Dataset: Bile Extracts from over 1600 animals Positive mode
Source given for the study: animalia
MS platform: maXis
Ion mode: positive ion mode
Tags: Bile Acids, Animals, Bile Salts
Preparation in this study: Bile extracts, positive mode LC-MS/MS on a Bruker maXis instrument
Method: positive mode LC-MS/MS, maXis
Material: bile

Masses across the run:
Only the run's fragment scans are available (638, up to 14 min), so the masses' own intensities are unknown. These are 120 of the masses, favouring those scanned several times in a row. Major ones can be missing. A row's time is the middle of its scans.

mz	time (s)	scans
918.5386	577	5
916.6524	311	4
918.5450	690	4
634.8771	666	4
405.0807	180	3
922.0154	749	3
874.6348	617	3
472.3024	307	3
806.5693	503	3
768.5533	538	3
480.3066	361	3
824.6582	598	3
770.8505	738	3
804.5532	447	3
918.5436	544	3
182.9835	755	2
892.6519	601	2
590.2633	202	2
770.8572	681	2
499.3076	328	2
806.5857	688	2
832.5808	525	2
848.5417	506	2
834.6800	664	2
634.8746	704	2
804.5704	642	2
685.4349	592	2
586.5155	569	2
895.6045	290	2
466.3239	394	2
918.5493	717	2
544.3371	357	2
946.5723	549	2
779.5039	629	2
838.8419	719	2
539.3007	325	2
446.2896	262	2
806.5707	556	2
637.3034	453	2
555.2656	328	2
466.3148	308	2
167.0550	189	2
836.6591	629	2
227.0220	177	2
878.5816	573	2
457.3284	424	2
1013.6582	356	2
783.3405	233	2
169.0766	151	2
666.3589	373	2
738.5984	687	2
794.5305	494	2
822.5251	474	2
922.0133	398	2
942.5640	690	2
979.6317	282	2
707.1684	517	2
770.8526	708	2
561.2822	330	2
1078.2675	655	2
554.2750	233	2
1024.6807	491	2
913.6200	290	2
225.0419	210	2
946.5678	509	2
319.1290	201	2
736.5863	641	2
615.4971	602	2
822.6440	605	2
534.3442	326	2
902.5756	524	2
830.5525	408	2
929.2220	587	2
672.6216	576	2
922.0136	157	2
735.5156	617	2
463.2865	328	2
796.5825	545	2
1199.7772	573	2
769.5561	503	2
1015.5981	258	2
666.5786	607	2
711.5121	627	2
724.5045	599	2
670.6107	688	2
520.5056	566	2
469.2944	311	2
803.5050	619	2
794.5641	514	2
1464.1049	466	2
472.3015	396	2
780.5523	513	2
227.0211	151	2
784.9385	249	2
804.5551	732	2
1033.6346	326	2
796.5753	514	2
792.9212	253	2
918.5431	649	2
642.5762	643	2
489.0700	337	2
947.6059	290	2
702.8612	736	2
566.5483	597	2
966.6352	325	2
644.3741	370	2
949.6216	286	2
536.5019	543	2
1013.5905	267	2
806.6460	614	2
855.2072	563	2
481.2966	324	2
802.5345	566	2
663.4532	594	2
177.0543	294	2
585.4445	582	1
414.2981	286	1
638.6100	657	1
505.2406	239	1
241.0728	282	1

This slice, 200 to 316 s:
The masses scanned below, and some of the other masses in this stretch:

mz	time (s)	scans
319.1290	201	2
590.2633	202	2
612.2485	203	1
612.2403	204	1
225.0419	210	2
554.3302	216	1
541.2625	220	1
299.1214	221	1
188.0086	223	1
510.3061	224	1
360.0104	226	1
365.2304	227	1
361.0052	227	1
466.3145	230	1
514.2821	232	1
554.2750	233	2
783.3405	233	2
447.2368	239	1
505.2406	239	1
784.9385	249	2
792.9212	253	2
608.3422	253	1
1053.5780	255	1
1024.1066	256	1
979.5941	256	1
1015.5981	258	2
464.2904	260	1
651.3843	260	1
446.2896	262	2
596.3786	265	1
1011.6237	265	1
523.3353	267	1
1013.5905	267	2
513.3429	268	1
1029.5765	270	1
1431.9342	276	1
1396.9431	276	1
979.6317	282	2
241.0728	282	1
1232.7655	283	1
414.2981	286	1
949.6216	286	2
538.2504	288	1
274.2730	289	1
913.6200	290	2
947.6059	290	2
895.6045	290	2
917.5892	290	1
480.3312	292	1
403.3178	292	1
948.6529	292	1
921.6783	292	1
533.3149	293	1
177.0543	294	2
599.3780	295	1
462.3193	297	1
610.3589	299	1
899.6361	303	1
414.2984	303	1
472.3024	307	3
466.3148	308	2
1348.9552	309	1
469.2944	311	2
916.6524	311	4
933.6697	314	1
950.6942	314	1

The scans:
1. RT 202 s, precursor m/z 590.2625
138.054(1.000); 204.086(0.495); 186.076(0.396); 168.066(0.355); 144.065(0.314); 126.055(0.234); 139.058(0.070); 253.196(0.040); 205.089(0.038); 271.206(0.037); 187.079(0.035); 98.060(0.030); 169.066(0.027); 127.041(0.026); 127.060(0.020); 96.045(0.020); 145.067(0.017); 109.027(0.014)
Composition C27H44NO11S+; not identified further. Estimated probability 0.92.
Peaks: 204.086 = C8H14NO5+; 186.076 = C8H12NO4+; 168.066 = C8H10NO3+; 144.065 = C6H10NO3+; 138.054 = C7H8NO2+; 126.055 = C6H8NO2+

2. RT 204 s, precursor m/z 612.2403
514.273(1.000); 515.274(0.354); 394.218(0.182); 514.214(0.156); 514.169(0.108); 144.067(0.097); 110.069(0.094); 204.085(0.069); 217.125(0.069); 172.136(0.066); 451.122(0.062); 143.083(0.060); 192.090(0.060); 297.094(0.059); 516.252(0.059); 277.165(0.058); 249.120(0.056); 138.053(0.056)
Ion formula probably C27H43NNaO11S+. Another ion of the same compound would help confirm this.

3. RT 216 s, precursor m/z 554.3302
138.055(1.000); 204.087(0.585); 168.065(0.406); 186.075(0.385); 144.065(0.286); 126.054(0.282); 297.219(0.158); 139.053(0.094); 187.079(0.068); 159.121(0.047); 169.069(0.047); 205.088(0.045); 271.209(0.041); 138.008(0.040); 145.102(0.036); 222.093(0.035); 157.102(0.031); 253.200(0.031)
Composition C29H48NO9+; not identified further. Estimated probability 0.97.
Peaks: 297.219 = C21H29O+; 204.087 = C8H14NO5+; 186.075 = C8H12NO4+; 168.065 = C8H10NO3+; 144.065 = C6H10NO3+; 139.053 = C11H7+; 138.055 = C7H8NO2+; 126.054 = C6H8NO2+

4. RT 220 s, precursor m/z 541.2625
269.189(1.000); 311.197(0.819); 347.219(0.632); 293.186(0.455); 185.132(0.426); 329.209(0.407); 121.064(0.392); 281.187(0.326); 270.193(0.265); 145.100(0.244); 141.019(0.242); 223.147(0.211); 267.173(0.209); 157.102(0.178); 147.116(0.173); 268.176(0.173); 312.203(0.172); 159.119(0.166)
C27H41O11+; most likely C27H40O11 as [M+H]+. No structure assigned. Estimated probability 0.92.
Peaks: 347.219 = C21H31O4+; 329.209 = C21H29O3+; 311.197 = C21H27O2+; 281.187 = C20H25O+; 269.189 = C19H25O+; 267.173 = C19H23O+; 223.147 = C17H19+; 185.132 = C14H17+; 157.102 = C12H13+; 147.116 = C11H15+; 145.100 = C11H13+; 141.019 = C6H5O4+; 121.064 = C8H9O+

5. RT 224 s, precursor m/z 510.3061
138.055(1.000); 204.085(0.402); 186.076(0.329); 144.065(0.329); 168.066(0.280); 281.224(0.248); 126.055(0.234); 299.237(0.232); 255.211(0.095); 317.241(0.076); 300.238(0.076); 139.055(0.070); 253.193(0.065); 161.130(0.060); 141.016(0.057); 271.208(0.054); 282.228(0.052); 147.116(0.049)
Ion formula probably C27H44NO8+. Estimated probability 0.67.
Peaks: 299.237 = C21H31O+; 281.224 = C21H29+; 255.211 = C19H27+; 253.193 = C19H25+; 204.085 = C8H14NO5+; 186.076 = C8H12NO4+; 168.066 = C8H10NO3+; 147.116 = C11H15+; 144.065 = C6H10NO3+; 138.055 = C7H8NO2+; 126.055 = C6H8NO2+

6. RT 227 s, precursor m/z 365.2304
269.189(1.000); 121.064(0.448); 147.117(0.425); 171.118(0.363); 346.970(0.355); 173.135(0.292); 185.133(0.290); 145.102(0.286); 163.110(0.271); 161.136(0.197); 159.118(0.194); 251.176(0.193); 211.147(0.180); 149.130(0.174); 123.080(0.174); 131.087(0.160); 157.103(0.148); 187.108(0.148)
C21H33O5+; most likely C21H32O5 as [M+H]+. No structure assigned. Estimated probability 0.95. Likely class: Steroids and steroid derivatives.
Peaks: 269.189 = C19H25O+; 185.133 = C14H17+; 171.118 = C13H15+; 163.110 = C11H15O+; 147.117 = C11H15+; 145.102 = C11H13+; 123.080 = C8H11O+; 121.064 = C8H9O+
Possible structures for C21H32O5 [M+H]+ (probability): 20alpha-Dihydrocortisol, CC12CCC(=O)C=C1CCC1C2C(O)CC2(C)C1CCC2(O)C(O)CO: 46%; CC12C(=CC(=O)CC1O)CCC1C2CCC2(C)C1CCC2(O)C(O)CO: 8%; something else: 46%

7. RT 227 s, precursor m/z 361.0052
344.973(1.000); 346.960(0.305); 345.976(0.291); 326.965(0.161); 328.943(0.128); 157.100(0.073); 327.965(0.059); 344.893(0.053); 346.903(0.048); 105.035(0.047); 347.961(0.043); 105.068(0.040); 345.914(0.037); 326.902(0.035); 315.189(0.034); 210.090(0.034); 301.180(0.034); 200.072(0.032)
Reads as inorganic or metal-containing ion. Estimated probability 0.80.

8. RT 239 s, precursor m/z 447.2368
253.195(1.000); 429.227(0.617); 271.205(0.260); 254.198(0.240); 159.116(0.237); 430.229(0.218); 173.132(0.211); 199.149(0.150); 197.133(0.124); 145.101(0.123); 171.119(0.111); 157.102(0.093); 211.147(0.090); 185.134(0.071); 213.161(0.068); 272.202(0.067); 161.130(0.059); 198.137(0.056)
Ion formula probably C25H35O7+. Estimated probability 0.88. Likely class: Steroids and steroid derivatives.
Peaks: 429.227 = C25H33O6+ (loss of H2O); 271.205 = C19H27O+; 253.195 = C19H25+; 211.147 = C16H19+; 199.149 = C15H19+; 197.133 = C15H17+; 185.134 = C14H17+; 173.132 = C13H17+; 159.116 = C12H15+; 157.102 = C12H13+; 145.101 = C11H13+

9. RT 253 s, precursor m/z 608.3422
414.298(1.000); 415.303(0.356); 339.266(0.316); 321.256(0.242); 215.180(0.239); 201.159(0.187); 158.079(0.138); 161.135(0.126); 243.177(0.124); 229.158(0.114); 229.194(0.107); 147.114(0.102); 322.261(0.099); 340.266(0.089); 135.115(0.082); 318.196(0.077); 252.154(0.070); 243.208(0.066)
Ion formula probably C32H50NO10+. Estimated probability 0.78.
Peaks: 414.298 = C26H40NO3+; 340.266 = C23H34NO+; 339.266 = C24H35O+; 321.256 = C24H33+; 229.194 = C17H25+; 229.158 = C16H21O+; 215.180 = C16H23+

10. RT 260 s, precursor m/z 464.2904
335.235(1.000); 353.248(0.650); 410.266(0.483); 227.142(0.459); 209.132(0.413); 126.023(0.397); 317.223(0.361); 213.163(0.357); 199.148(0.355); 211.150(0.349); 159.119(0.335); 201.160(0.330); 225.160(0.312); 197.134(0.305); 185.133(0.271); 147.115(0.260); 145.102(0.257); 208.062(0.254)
No confident formula. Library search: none.

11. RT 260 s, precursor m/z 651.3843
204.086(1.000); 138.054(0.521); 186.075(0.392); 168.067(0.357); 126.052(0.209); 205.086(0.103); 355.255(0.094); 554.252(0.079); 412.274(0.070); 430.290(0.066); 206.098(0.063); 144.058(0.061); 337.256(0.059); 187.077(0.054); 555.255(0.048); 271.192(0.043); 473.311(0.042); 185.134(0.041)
Composition C34H55N2O10+; not identified further. Estimated probability 0.97.
Peaks: 355.255 = C19H35N2O4+; 337.256 = C17H37O6+; 271.192 = C15H27O4+; 206.098 = C15H12N+; 205.086 = C12H13O3+; 204.086 = C8H14NO5+; 186.075 = C8H12NO4+; 168.067 = C8H10NO3+; 138.054 = C7H8NO2+
Possible structures (probability): CC(=O)NC1C(OC2CCC3(C)C(C2)CC(O)C2C3CC(O)C3(C)C(C(C)CCC(=O)NCC(=O)O)CCC23)OC(CO)C(O)C1O as [M+H-H2O]+: 21%; CC(=O)NC1C(OC2CC3CC(=O)CCC3(C)C3CCC4(C)C(C(C)CCC(=O)NCC(=O)O)CCC4C23)OC(CO)C(O)C1O as [M+H]+ (in silico): 7%; something else: 72%

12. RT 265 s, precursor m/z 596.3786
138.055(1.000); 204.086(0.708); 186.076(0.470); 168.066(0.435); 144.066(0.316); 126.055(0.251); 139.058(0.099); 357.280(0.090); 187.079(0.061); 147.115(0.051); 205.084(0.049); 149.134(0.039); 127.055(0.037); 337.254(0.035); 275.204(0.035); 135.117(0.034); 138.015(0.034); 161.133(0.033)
[M+H]+ of C32H53NO9; a weak lead is CC(=O)NC1C(OC2CC3C4CCC(C(C)CCC(=O)O)C4(C)CCC3C3(C)CCC(O)CC23)OC(CO)C(O)C1O or something close to it. Estimated probability 0.52. Likely class: Steroids and steroid derivatives.
Peaks: 357.280 = C24H37O2+; 205.084 = C12H13O3+; 204.086 = C8H14NO5+; 186.076 = C8H12NO4+; 168.066 = C8H10NO3+; 144.066 = C6H10NO3+; 138.055 = C7H8NO2+; 126.055 = C6H8NO2+
Possible structures for C32H53NO9 [M+H]+ (probability): CC(=O)NC1C(OC2CC3C4CCC(C(C)CCC(=O)O)C4(C)CCC3C3(C)CCC(O)CC23)OC(CO)C(O)C1O: 11%; CC(=O)NC1C(OC2CCC3(C)C(C2)CC(O)C2C3CCC3(C)C(C(C)CCC(=O)O)CCC23)OC(CO)C(O)C1O: 8%; CC(=O)NC1C(OC2CC3CC(O)CCC3(C)C3CCC4(C)C(C(C)CCC(=O)O)CCC4C23)OC(CO)C(O)C1O: 5%; CC(=O)NC1C(OC2CCC3(C)C(CCC4C3CC(O)C3(C)C(C(C)CCC(=O)O)CCC43)C2)OC(CO)C(O)C1O: 5%; CC(=O)NC1C(OC2CCC3(C)C(C2)C(O)CC2C4CCC(C(C)CCC(=O)O)C4(C)CCC23)OC(CO)C(O)C1O: 4%; something else: 67%

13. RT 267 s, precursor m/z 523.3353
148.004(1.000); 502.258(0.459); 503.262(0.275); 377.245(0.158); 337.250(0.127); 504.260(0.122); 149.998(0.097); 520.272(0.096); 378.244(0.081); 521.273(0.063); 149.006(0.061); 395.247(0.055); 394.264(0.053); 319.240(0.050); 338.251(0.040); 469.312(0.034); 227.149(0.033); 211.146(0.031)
Ion formula probably C28H47N2O7+. This scan alone may not settle the call.

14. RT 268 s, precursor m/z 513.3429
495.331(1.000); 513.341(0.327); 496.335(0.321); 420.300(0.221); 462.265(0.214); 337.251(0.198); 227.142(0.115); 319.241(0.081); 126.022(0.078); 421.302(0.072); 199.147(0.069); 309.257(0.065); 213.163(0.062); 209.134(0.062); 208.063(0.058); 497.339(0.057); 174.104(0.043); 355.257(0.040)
Losses from the precursor: H2O to 495.331. Formula candidates: C29H45N4O4+ 0.34. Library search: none.

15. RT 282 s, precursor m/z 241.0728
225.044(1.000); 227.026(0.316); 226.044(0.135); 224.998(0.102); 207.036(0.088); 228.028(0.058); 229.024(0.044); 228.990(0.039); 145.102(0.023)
Reads as siloxane background ion. Estimated probability 0.95.

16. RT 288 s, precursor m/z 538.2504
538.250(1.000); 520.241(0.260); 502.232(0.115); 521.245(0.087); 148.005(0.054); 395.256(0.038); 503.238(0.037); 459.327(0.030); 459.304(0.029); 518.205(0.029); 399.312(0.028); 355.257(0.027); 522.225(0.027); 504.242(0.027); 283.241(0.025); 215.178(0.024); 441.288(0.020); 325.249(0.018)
Losses from the precursor: H2O to 520.241, 2 H2O to 502.232. No confident formula. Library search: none.

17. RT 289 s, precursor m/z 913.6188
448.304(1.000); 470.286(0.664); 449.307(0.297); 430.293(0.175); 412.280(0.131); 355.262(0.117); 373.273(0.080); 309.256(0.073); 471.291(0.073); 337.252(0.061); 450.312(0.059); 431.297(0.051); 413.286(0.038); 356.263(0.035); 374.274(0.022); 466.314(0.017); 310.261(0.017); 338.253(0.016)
Ion formula probably C52H85N2O11+. This scan alone may not settle the call. Estimated probability 0.68.
Peaks: 448.304 = C26H42NO5+; 430.293 = C26H40NO4+; 373.273 = C24H37O3+; 355.262 = C24H35O2+; 337.252 = C24H33O+
Possible structures for C52H84N2O11 [M+H]+ (probability): CC(CCC(=O)NCC(=O)OC1CCC2(C)C(C1)CC(O)C1C2CC(O)C2(C)C(C(C)CCC(=O)NCC(=O)O)CCC12)C1CCC2C3C(O)CC4CC(O)CCC4(C)C3CC(O)C12C: 25%; CC(CCC(=O)NCC(=O)OC1CC2C(C(O)CC3CC(O)CCC32C)C2CCC(C(C)CCC(=O)C(N)C(=O)O)C12C)C1CCC2C3C(O)CC4CC(O)CCC4(C)C3CC(O)C12C: 6%; something else: 69%

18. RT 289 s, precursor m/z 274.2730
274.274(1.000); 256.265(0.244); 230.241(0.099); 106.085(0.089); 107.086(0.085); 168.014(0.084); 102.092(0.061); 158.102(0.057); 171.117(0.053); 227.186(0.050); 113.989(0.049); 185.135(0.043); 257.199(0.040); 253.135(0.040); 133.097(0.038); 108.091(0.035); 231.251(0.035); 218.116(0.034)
Composition C16H36NO2+; not identified further.

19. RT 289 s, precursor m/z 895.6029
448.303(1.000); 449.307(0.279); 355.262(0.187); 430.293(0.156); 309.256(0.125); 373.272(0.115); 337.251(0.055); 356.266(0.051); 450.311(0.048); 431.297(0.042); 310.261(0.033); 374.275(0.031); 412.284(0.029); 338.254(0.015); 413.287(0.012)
Ion formula probably C52H83N2O10+. Estimated probability 0.84.
Peaks: 430.293 = C26H40NO4+; 309.256 = C23H33+

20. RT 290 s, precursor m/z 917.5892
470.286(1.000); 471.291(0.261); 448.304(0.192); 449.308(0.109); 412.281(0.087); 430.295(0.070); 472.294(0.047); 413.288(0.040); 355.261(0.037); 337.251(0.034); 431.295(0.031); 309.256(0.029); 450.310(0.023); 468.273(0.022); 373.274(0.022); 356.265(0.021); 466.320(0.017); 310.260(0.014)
Ion formula probably C52H82N2NaO10+. Estimated probability 0.72.

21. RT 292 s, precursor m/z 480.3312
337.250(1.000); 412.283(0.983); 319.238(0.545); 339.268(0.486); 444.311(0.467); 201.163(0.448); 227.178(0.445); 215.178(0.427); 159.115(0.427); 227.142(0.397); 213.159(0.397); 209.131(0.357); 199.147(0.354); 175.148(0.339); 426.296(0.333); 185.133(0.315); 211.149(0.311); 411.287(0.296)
C27H46NO6+; most likely C27H45NO6 as [M+H]+. No structure assigned. Estimated probability 0.95.
Peaks: 444.311 = C27H42NO4+ (loss of 2 H2O); 412.283 = C26H38NO3+; 339.268 = C24H35O+; 337.250 = C24H33O+; 227.178 = C17H23+; 227.142 = C16H19O+; 215.178 = C16H23+; 211.149 = C16H19+; 209.131 = C16H17+; 201.163 = C15H21+; 199.147 = C15H19+; 185.133 = C14H17+; 175.148 = C13H19+
Possible structures for C27H45NO6 [M+H]+ (probability): COC1CCC2(C)C(C1)CC(O)C1C2CC(O)C2(C)C(C(C)CCC(=O)NCC(=O)O)CCC12: 21%; COC1CC2CC(O)CCC2(C)C2CC(O)C3(C)C(C(C)CCC(=O)NCC(=O)O)CCC3C12: 20%; COC1CC2C(C(O)CC3CC(O)CCC32C)C2CCC(C(C)CCC(=O)NCC(=O)O)C12C: 6%; CC(CCC(=O)NCCC(=O)O)C1CCC2C3C(O)CC4CC(O)CCC4(C)C3CC(O)C12C: 6%; something else: 47%

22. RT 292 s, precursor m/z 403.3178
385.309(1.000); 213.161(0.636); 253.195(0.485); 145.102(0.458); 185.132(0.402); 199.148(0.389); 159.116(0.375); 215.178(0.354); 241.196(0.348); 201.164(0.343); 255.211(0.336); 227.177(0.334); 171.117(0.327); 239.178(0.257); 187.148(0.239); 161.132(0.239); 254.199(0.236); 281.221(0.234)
C26H43O3+; most likely C26H46O5 as [M+H-2H2O]+. No structure assigned. Estimated probability 0.94.
Peaks: 385.309 = C26H41O2+ (loss of H2O); 255.211 = C19H27+; 241.196 = C18H25+; 227.177 = C17H23+; 215.178 = C16H23+; 201.164 = C15H21+; 199.148 = C15H19+; 187.148 = C14H19+; 185.132 = C14H17+; 171.117 = C13H15+; 161.132 = C12H17+; 159.116 = C12H15+; 145.102 = C11H13+
Possible structures for C26H46O5 [M+H-2H2O]+ (probability): CC(CCC(O)CCO)C1CCC2C3C(O)CC4CC(O)CCC4(C)C3CC(O)C12C: 11%; CC(O)C(O)CCC(C)C1CCC2C3C(O)CC4CC(O)CCC4(C)C3CC(O)C12C: 6%; CC(CCCC(O)CO)C1CCC2C3C(O)CC4CC(O)CCC4(C)C3CC(O)C12C (in silico): 5%; something else: 78%

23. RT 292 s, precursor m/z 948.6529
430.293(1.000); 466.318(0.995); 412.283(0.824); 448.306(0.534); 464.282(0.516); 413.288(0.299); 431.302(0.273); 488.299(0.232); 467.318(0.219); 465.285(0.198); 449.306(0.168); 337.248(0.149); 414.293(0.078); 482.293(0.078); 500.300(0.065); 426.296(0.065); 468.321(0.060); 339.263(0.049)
Ion formula probably C52H90N3O12+. Another ion of the same compound would help confirm this. Estimated probability 0.89.
Peaks: 449.306 = C30H41O3+; 448.306 = C26H42NO5+; 339.263 = C19H35N2O3+; 337.248 = C19H33N2O3+

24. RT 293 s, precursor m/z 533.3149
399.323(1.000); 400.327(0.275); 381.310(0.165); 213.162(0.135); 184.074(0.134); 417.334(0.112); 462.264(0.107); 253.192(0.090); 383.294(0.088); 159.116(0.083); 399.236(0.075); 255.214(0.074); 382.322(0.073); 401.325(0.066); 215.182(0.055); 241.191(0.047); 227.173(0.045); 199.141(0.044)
Composition C27H49O8S+; not identified further. Much of the strong signal is not assigned to this ion.

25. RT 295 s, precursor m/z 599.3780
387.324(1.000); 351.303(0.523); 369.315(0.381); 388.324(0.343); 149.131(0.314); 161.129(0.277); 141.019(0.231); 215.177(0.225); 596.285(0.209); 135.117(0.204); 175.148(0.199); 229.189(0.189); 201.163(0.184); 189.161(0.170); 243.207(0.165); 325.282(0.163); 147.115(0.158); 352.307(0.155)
C32H55O10+; most likely C32H54O10 as [M+H]+. No structure assigned. This scan alone may not settle the call. Estimated probability 0.89.
Peaks: 387.324 = C26H43O2+; 369.315 = C26H41O+; 201.163 = C15H21+; 175.148 = C13H19+; 149.131 = C11H17+; 147.115 = C11H15+; 141.019 = C6H5O4+; 135.117 = C10H15+

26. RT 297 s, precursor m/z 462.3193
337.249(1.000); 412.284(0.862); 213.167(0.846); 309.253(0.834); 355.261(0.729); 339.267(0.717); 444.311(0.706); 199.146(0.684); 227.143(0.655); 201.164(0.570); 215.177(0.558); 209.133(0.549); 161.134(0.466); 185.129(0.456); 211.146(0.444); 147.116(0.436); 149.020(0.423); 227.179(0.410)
Composition C27H44NO5+; not identified further. Estimated probability 0.98.
Peaks: 444.311 = C27H42NO4+ (loss of H2O); 412.284 = C26H38NO3+; 355.261 = C24H35O2+; 339.267 = C24H35O+; 227.179 = C17H23+; 227.143 = C16H19O+; 209.133 = C16H17+; 201.164 = C15H21+; 199.146 = C15H19+; 161.134 = C12H17+; 147.116 = C11H15+
Possible structures for C27H45NO6 [M+H-H2O]+ (probability): COC1CC2CC(O)CCC2(C)C2CC(O)C3(C)C(C(C)CCC(=O)NCC(=O)O)CCC3C12: 7%; COC1CCC2(C)C(C1)CC(O)C1C2CC(O)C2(C)C(C(C)CCC(=O)NCC(=O)O)CCC12: 4%; something else: 89%

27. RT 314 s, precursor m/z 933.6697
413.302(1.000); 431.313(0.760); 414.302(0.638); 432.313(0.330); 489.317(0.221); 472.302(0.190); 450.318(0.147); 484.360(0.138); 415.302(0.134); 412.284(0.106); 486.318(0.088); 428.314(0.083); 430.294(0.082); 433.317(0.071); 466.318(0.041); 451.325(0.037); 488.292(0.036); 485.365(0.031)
Level 3: C27H46O6 | [2M+H]+ | Varanic acid or isomer | CC(CCC(O)C(C)C(=O)O)C1CCC2C3C(O)CC4CC(O)CCC4(C)C3CC(O)C12C The isomer CC(CCCC(CO)C(=O)O)C1CCC2C3C(O)CC4CC(O)CCC4(C)C3CC(O)C12C fits about as well.
Peaks: 431.313 = C27H43O4+; 413.302 = C27H41O3+

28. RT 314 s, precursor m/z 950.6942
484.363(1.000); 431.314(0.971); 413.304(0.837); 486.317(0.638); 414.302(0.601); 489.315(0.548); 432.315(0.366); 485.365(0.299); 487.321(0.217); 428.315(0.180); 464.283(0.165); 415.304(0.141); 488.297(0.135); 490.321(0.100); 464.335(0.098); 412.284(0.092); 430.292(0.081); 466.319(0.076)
Elutes with scan 27, and together they fit one molecule, C27H46O6, as [2M+H]+ there and [2M+NH4]+ here. Without that clue: Likely CC(CCCC(CO)C(=O)O)C1CCC2C3C(O)CC4CC(O)CCC4(C)C3CC(O)C12C or a close isomer (C27H46O6, [2M+NH4]+). Another ion of the same compound would help confirm this. Estimated probability 0.71.
Peaks: 489.315 = C36H41O+; 484.363 = C27H50NO6+; 466.319 = C26H44NO6+; 464.335 = C27H46NO5+; 431.314 = C27H43O4+; 430.292 = C26H40NO4+; 428.315 = C27H42NO3+; 414.302 = C26H40NO3+; 413.304 = C27H41O3+; 412.284 = C26H38NO3+

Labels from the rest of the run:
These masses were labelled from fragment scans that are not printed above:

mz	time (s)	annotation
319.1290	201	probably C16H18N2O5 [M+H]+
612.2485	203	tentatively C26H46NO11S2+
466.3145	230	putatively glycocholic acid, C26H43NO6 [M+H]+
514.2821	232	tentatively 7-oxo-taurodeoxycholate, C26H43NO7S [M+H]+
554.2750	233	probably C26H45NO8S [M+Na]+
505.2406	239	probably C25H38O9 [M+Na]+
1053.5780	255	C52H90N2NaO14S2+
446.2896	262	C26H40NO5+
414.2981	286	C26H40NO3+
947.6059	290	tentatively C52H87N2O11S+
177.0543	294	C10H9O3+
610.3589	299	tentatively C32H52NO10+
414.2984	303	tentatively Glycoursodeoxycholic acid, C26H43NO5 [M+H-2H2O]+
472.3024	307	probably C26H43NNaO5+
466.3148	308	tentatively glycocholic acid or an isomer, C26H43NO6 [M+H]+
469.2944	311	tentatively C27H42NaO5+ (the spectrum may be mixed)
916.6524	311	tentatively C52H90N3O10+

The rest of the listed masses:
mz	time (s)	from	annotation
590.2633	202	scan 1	C27H44NO11S+
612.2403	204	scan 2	tentatively C27H43NNaO11S+
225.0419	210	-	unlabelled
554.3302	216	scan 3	C29H48NO9+
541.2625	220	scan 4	probably C27H40O11 [M+H]+
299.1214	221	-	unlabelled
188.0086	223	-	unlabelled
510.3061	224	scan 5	tentatively C27H44NO8+
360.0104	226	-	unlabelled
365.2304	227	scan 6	probably C21H32O5 [M+H]+
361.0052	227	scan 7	probably an inorganic or metal-containing ion
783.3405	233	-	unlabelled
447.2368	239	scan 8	tentatively C25H35O7+
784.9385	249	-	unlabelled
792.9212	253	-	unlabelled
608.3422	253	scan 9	tentatively C32H50NO10+
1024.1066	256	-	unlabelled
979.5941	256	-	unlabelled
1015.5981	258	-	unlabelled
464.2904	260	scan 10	unlabelled
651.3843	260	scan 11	C34H55N2O10+
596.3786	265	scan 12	tentatively CC(=O)NC1C(OC2CC3C4CCC(C(C)CCC(=O)O)C4(C)CCC3C3(C)CCC(O)CC23)OC(CO)C(O)C1O or an isomer, C32H53NO9 [M+H]+
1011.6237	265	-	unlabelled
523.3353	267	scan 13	tentatively C28H47N2O7+
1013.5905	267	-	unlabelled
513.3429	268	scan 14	unlabelled
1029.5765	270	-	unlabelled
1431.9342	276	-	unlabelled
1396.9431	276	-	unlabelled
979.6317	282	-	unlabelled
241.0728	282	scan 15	probably a siloxane background ion
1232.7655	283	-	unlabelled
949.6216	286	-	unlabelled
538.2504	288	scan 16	unlabelled
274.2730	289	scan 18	probably C16H36NO2+
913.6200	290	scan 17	tentatively C52H85N2O11+
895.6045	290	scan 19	tentatively C52H83N2O10+
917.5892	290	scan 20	tentatively C52H82N2NaO10+
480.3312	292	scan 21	probably C27H45NO6 [M+H]+
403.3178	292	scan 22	probably C26H46O5 [M+H-2H2O]+
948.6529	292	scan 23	tentatively C52H90N3O12+
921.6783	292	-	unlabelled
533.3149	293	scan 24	probably C27H49O8S+ (the spectrum may be mixed)
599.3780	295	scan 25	probably C32H54O10 [M+H]+
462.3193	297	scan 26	C27H44NO5+
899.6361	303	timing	probably [2M+H]+ of the molecule that gives 414.2984 (tentatively Glycoursodeoxycholic acid)
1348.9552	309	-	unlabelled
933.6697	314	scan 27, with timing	tentatively Varanic acid or an isomer, C27H46O6 [2M+H]+, though it may just be [2M+H]+ of the molecule that gives 950.6942 (C27H46O6)
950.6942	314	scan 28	likely CC(CCCC(CO)C(=O)O)C1CCC2C3C(O)CC4CC(O)CCC4(C)C3CC(O)C12C or an isomer, C27H46O6 [2M+NH4]+

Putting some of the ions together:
- At 303 s, 2 masses probably come from one molecule, tentatively Glycoursodeoxycholic acid (C26H43NO5): 414.2984 [M+H-2H2O]+ and 899.6361 [2M+H]+.